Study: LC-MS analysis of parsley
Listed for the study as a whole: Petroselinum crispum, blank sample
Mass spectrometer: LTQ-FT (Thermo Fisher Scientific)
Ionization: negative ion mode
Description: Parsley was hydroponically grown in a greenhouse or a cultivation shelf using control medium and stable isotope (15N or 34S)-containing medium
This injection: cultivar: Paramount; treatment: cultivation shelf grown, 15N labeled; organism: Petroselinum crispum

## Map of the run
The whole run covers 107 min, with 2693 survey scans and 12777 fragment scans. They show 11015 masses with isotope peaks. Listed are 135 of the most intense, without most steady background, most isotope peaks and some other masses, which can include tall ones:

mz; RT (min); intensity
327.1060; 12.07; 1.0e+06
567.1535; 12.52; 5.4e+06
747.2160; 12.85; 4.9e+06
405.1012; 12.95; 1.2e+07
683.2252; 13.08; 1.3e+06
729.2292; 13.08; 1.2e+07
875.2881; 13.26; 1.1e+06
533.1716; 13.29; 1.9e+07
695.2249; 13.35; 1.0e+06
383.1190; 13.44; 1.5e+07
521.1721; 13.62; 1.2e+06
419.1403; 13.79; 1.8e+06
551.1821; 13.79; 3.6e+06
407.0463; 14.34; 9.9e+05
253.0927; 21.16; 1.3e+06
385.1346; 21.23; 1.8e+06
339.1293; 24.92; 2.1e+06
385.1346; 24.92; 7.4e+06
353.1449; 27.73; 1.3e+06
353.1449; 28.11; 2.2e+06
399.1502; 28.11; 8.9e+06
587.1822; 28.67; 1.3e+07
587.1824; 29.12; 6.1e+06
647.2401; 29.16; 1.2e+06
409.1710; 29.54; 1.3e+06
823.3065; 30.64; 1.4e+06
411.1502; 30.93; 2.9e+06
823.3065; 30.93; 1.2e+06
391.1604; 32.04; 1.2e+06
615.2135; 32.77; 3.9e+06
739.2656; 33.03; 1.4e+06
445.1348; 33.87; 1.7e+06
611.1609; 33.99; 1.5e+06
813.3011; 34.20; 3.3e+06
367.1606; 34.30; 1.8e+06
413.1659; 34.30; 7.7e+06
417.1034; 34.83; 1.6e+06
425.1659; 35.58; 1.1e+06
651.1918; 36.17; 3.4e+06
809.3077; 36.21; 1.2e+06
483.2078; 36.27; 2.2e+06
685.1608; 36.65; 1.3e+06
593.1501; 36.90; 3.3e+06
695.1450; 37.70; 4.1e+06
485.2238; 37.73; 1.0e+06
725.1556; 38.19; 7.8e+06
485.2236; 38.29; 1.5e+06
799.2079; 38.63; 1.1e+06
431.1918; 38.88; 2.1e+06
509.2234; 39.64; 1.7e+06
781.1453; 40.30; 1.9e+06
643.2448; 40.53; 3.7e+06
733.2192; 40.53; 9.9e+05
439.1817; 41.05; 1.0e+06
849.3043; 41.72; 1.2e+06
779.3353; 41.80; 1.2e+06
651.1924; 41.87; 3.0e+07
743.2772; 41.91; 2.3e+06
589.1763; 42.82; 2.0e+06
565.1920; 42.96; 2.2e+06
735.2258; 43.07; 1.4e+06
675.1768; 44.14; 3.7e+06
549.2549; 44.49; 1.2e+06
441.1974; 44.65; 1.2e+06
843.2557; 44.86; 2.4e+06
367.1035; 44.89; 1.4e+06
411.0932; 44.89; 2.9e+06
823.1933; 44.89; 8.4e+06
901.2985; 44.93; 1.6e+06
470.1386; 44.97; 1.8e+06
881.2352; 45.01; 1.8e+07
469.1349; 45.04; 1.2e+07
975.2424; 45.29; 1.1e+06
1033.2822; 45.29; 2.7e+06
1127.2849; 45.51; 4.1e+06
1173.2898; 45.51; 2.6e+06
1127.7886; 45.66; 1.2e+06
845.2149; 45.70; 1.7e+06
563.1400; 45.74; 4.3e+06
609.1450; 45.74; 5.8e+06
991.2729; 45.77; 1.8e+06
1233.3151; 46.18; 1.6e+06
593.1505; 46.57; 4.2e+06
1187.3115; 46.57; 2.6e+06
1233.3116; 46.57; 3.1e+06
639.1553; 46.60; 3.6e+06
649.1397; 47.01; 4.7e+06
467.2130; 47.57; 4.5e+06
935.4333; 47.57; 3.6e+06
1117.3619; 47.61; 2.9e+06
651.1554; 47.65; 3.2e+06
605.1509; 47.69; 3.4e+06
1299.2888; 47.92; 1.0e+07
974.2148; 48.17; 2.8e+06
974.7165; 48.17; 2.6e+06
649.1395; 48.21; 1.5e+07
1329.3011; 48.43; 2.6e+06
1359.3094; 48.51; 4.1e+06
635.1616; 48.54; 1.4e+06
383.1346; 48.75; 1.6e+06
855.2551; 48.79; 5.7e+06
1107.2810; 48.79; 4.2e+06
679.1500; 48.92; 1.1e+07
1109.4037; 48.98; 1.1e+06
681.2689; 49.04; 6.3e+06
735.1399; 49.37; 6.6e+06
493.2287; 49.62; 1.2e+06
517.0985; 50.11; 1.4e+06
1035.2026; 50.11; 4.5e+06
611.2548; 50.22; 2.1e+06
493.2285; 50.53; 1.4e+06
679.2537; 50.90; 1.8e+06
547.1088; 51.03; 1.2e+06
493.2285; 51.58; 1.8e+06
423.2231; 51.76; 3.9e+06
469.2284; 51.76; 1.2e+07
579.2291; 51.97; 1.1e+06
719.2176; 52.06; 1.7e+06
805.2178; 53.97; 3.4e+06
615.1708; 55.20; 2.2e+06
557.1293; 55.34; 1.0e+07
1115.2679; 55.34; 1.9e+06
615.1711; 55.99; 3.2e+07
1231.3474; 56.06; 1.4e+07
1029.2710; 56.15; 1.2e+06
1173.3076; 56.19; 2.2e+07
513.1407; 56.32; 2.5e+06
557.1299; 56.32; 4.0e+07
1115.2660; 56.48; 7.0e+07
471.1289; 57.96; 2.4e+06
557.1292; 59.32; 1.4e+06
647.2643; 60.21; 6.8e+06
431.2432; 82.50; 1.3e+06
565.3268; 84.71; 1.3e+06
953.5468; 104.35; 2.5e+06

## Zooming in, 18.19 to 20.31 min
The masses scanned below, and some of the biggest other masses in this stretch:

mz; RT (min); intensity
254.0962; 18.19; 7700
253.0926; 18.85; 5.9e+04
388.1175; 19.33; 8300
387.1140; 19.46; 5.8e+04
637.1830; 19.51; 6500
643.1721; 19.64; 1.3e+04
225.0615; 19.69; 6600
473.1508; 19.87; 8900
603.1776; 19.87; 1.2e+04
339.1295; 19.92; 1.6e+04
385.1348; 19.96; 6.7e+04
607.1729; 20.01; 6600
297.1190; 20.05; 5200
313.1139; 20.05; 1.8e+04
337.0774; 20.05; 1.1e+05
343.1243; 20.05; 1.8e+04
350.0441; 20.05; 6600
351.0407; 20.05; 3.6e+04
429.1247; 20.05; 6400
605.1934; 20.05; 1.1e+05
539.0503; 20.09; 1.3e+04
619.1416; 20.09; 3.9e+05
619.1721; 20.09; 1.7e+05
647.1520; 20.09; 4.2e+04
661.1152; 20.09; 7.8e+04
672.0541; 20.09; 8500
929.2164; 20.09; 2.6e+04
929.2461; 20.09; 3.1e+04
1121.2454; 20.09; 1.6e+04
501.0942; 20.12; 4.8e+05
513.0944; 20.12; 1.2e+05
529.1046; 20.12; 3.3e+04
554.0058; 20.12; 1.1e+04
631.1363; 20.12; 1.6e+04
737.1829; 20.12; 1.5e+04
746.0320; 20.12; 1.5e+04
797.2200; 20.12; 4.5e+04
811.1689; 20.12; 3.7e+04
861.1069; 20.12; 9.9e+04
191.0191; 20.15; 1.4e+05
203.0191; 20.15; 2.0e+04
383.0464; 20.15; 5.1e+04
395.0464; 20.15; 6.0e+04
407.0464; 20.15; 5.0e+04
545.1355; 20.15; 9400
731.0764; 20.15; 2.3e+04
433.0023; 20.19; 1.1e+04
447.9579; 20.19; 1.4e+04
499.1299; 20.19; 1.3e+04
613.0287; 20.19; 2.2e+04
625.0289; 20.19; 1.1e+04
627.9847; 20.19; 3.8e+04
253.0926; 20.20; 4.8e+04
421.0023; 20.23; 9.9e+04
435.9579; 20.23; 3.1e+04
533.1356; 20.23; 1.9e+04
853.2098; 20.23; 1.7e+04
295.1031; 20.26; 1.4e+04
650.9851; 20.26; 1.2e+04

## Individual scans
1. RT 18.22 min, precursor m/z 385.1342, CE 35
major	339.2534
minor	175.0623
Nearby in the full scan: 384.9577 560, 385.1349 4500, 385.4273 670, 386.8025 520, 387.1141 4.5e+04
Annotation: Tentative composition C14H25O12-. A better scan would help confirm this. Some main peaks are unassigned, so the spectrum may be mixed.

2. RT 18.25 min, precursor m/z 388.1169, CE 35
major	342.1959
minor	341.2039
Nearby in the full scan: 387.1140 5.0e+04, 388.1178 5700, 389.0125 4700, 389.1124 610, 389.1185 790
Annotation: Tentative composition C13H23O13-. The selected precursor is its M+1 isotope peak.

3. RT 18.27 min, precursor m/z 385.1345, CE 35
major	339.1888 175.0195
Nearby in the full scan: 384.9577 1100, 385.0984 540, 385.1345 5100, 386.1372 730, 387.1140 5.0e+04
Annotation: Tentative composition C14H25O12-. A better scan would help confirm this. Some main peaks are unassigned, so the spectrum may be mixed.

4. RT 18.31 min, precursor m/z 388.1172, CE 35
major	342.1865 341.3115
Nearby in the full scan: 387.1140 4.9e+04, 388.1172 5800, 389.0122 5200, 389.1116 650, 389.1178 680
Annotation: Tentative composition C13H23O13-. The selected precursor is its M+1 isotope peak.

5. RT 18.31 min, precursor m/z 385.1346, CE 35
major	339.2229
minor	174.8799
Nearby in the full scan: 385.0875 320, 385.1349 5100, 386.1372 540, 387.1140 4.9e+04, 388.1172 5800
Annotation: Tentative composition C14H25O12-. A better scan would help confirm this. Some main peaks are unassigned, so the spectrum may be mixed.

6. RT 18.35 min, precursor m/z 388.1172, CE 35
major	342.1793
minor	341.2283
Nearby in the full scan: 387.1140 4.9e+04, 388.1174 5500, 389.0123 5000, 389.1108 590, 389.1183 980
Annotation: Tentative composition C13H23O13-. The selected precursor is its M+1 isotope peak.

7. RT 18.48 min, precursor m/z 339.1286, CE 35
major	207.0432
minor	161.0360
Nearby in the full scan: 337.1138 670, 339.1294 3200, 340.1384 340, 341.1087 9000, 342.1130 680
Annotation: Tentative composition C13H23O10-. A better scan would help confirm this. Some main peaks are unassigned, so the spectrum may be mixed.

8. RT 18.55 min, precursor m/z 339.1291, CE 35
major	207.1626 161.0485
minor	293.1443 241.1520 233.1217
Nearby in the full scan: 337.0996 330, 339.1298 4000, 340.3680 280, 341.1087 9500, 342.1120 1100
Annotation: The ion is C13H23O10-. A better scan would help confirm this. Some main peaks are unassigned, so the spectrum may be mixed.

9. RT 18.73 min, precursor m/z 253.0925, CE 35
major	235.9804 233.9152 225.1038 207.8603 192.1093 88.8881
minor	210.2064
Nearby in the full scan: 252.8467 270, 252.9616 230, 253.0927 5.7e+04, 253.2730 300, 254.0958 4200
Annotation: The ion is C9H17O8-. A better scan would help confirm this. Some main peaks are unassigned, so the spectrum may be mixed.

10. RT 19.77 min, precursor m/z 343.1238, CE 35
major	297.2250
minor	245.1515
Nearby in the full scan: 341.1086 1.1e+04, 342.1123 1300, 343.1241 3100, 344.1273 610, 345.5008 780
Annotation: Tentative composition C12H23O11-. A better scan would help confirm this. Some main peaks are unassigned, so the spectrum may be mixed.

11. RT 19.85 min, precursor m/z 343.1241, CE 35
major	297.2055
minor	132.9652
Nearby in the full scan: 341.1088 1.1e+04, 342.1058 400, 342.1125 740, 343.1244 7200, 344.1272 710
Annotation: Tentative composition C12H23O11-. A better scan would help confirm this. Some main peaks are unassigned, so the spectrum may be mixed.

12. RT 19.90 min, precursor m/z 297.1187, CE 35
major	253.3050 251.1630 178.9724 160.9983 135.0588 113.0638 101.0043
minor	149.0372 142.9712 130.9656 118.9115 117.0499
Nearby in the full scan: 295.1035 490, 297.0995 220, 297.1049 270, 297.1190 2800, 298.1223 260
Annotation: Tentative composition C11H21O9-. This ion alone may not settle the call. Some main peaks are unassigned, so the spectrum may be mixed.

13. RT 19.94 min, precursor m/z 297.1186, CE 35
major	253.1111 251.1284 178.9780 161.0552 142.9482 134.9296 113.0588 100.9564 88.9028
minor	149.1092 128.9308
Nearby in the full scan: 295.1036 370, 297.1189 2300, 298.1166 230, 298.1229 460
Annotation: Tentative composition C11H21O9-. This ion alone may not settle the call. Some main peaks are unassigned, so the spectrum may be mixed.

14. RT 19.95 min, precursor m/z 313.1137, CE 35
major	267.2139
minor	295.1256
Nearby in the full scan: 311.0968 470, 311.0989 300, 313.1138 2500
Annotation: Tentative composition C11H21O10-. This ion alone may not settle the call. Some main peaks are unassigned, so the spectrum may be mixed.

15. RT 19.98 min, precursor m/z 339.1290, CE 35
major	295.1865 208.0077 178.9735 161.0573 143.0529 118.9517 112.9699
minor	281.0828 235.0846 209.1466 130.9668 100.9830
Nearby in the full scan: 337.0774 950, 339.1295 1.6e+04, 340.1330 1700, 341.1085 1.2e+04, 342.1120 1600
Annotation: Tentative composition C13H23O10-. This ion alone may not settle the call. Some main peaks are unassigned, so the spectrum may be mixed.

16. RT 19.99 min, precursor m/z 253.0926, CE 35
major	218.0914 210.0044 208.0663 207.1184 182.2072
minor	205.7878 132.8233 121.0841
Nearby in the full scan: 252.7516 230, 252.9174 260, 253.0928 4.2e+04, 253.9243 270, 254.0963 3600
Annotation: Tentative composition C9H17O8-. Some main peaks are unassigned, so the spectrum may be mixed.

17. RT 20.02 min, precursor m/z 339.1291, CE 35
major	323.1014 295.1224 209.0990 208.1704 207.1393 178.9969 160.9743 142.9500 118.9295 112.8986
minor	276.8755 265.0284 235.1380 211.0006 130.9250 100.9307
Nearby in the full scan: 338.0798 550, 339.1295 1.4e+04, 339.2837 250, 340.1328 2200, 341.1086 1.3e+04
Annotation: Tentative composition C13H23O10-. This ion alone may not settle the call. Some main peaks are unassigned, so the spectrum may be mixed.

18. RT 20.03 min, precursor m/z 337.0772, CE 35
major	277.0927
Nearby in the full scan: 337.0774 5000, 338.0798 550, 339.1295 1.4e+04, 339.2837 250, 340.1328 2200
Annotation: Tentatively ascorbyl glucoside, O=C1OC(C(O)CO)C(O)=C1OC1OC(CO)C(O)C(O)C1O or a related isomer (C12H18O11, [M-H]-). A better scan would help confirm this. (p = 0.60)

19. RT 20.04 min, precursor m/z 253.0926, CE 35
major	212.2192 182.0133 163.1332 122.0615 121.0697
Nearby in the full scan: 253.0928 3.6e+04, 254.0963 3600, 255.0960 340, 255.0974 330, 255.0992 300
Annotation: Tentative composition C9H17O8-. A better scan would help confirm this. Some main peaks are unassigned, so the spectrum may be mixed.

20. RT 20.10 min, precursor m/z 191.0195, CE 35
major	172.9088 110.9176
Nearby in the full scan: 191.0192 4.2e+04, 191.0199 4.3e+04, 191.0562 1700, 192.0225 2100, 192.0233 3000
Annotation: Likely inorganic or metal-containing ion. A better scan would help confirm this. (p = 0.78) The spectrum may be mixed.

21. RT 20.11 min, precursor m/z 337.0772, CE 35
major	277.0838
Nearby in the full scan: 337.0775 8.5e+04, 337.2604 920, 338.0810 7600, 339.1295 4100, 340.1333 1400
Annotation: The ion is C12H17O11-. A better scan would help confirm this. Some main peaks are unassigned, so the spectrum may be mixed.

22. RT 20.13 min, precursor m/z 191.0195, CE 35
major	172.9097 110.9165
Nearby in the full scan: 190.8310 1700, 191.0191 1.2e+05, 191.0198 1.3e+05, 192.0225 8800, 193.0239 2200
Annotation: The ion is C6H7O7-. A better scan would help confirm this. Some main peaks are unassigned, so the spectrum may be mixed. The spectrum may be mixed.

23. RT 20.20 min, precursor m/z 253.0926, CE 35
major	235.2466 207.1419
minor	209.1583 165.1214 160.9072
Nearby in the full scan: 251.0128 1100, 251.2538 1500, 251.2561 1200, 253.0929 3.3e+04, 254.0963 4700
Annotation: Tentative composition C9H17O8-. A better scan would help confirm this. Some main peaks are unassigned, so the spectrum may be mixed.

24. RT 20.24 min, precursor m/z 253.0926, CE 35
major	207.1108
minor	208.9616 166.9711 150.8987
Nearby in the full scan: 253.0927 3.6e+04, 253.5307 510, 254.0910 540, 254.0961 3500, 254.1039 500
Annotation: Tentative composition C9H17O8-. Some main peaks are unassigned, so the spectrum may be mixed.

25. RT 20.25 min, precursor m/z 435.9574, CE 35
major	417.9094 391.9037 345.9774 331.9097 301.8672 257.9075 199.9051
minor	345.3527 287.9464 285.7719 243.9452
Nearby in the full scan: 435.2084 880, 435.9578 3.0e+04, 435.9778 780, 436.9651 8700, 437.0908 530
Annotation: Likely inorganic or metal-containing ion. (p = 0.65)

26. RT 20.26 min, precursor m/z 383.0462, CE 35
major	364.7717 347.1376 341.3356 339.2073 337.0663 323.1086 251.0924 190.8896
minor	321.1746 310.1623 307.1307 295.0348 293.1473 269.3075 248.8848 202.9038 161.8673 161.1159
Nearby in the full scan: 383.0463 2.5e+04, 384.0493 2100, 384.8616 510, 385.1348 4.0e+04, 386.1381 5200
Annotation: Tentative composition C12H15O14-. This ion alone may not settle the call. Some main peaks are unassigned, so the spectrum may be mixed.

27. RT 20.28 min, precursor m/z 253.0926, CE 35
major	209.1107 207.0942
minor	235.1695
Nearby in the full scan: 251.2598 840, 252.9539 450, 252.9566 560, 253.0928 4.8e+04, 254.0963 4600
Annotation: Tentative composition C9H17O8-. A better scan would help confirm this. Some main peaks are unassigned, so the spectrum may be mixed.

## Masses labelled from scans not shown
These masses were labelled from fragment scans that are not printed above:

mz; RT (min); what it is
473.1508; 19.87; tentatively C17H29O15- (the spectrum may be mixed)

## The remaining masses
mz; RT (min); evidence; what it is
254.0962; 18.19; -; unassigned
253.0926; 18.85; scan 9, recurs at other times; probably C9H17O8- (the spectrum may be mixed) (perhaps background, or a peak's tail)
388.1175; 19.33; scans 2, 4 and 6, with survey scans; probably an isotope peak of 387.1140
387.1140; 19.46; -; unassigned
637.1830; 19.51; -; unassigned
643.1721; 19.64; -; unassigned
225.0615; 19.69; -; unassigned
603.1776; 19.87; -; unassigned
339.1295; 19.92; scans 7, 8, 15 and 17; tentatively C13H23O10- (the spectrum may be mixed)
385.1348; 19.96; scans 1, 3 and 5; tentatively C14H25O12- (the spectrum may be mixed)
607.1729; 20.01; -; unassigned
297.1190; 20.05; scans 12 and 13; tentatively C11H21O9- (the spectrum may be mixed)
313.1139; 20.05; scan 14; tentatively C11H21O10- (the spectrum may be mixed)
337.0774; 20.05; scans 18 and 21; tentatively ascorbyl glucoside or an isomer, C12H18O11 [M-H]-
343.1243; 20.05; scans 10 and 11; tentatively C12H23O11- (the spectrum may be mixed)
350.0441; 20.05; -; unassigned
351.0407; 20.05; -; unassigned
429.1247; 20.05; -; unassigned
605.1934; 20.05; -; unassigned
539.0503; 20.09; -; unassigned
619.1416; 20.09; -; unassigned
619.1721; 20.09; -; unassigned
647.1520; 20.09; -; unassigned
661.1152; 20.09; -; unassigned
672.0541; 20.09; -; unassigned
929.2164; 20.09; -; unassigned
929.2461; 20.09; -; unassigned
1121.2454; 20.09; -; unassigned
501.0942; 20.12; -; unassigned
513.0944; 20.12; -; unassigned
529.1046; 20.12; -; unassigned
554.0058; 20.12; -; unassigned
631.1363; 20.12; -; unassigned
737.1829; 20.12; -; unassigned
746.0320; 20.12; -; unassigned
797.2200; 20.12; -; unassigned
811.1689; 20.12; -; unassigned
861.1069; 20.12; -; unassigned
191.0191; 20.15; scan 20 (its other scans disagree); probably an inorganic or metal-containing ion
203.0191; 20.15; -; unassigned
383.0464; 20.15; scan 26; tentatively C12H15O14- (the spectrum may be mixed)
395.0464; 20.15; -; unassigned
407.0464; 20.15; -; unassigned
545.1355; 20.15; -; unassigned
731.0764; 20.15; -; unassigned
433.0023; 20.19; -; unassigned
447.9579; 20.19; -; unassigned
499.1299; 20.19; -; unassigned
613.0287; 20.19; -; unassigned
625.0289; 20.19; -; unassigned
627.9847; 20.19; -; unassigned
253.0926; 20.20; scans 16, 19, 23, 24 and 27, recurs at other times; tentatively C9H17O8- (the spectrum may be mixed) (perhaps background, or a peak's tail)
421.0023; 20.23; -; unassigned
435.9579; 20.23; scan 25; probably an inorganic or metal-containing ion
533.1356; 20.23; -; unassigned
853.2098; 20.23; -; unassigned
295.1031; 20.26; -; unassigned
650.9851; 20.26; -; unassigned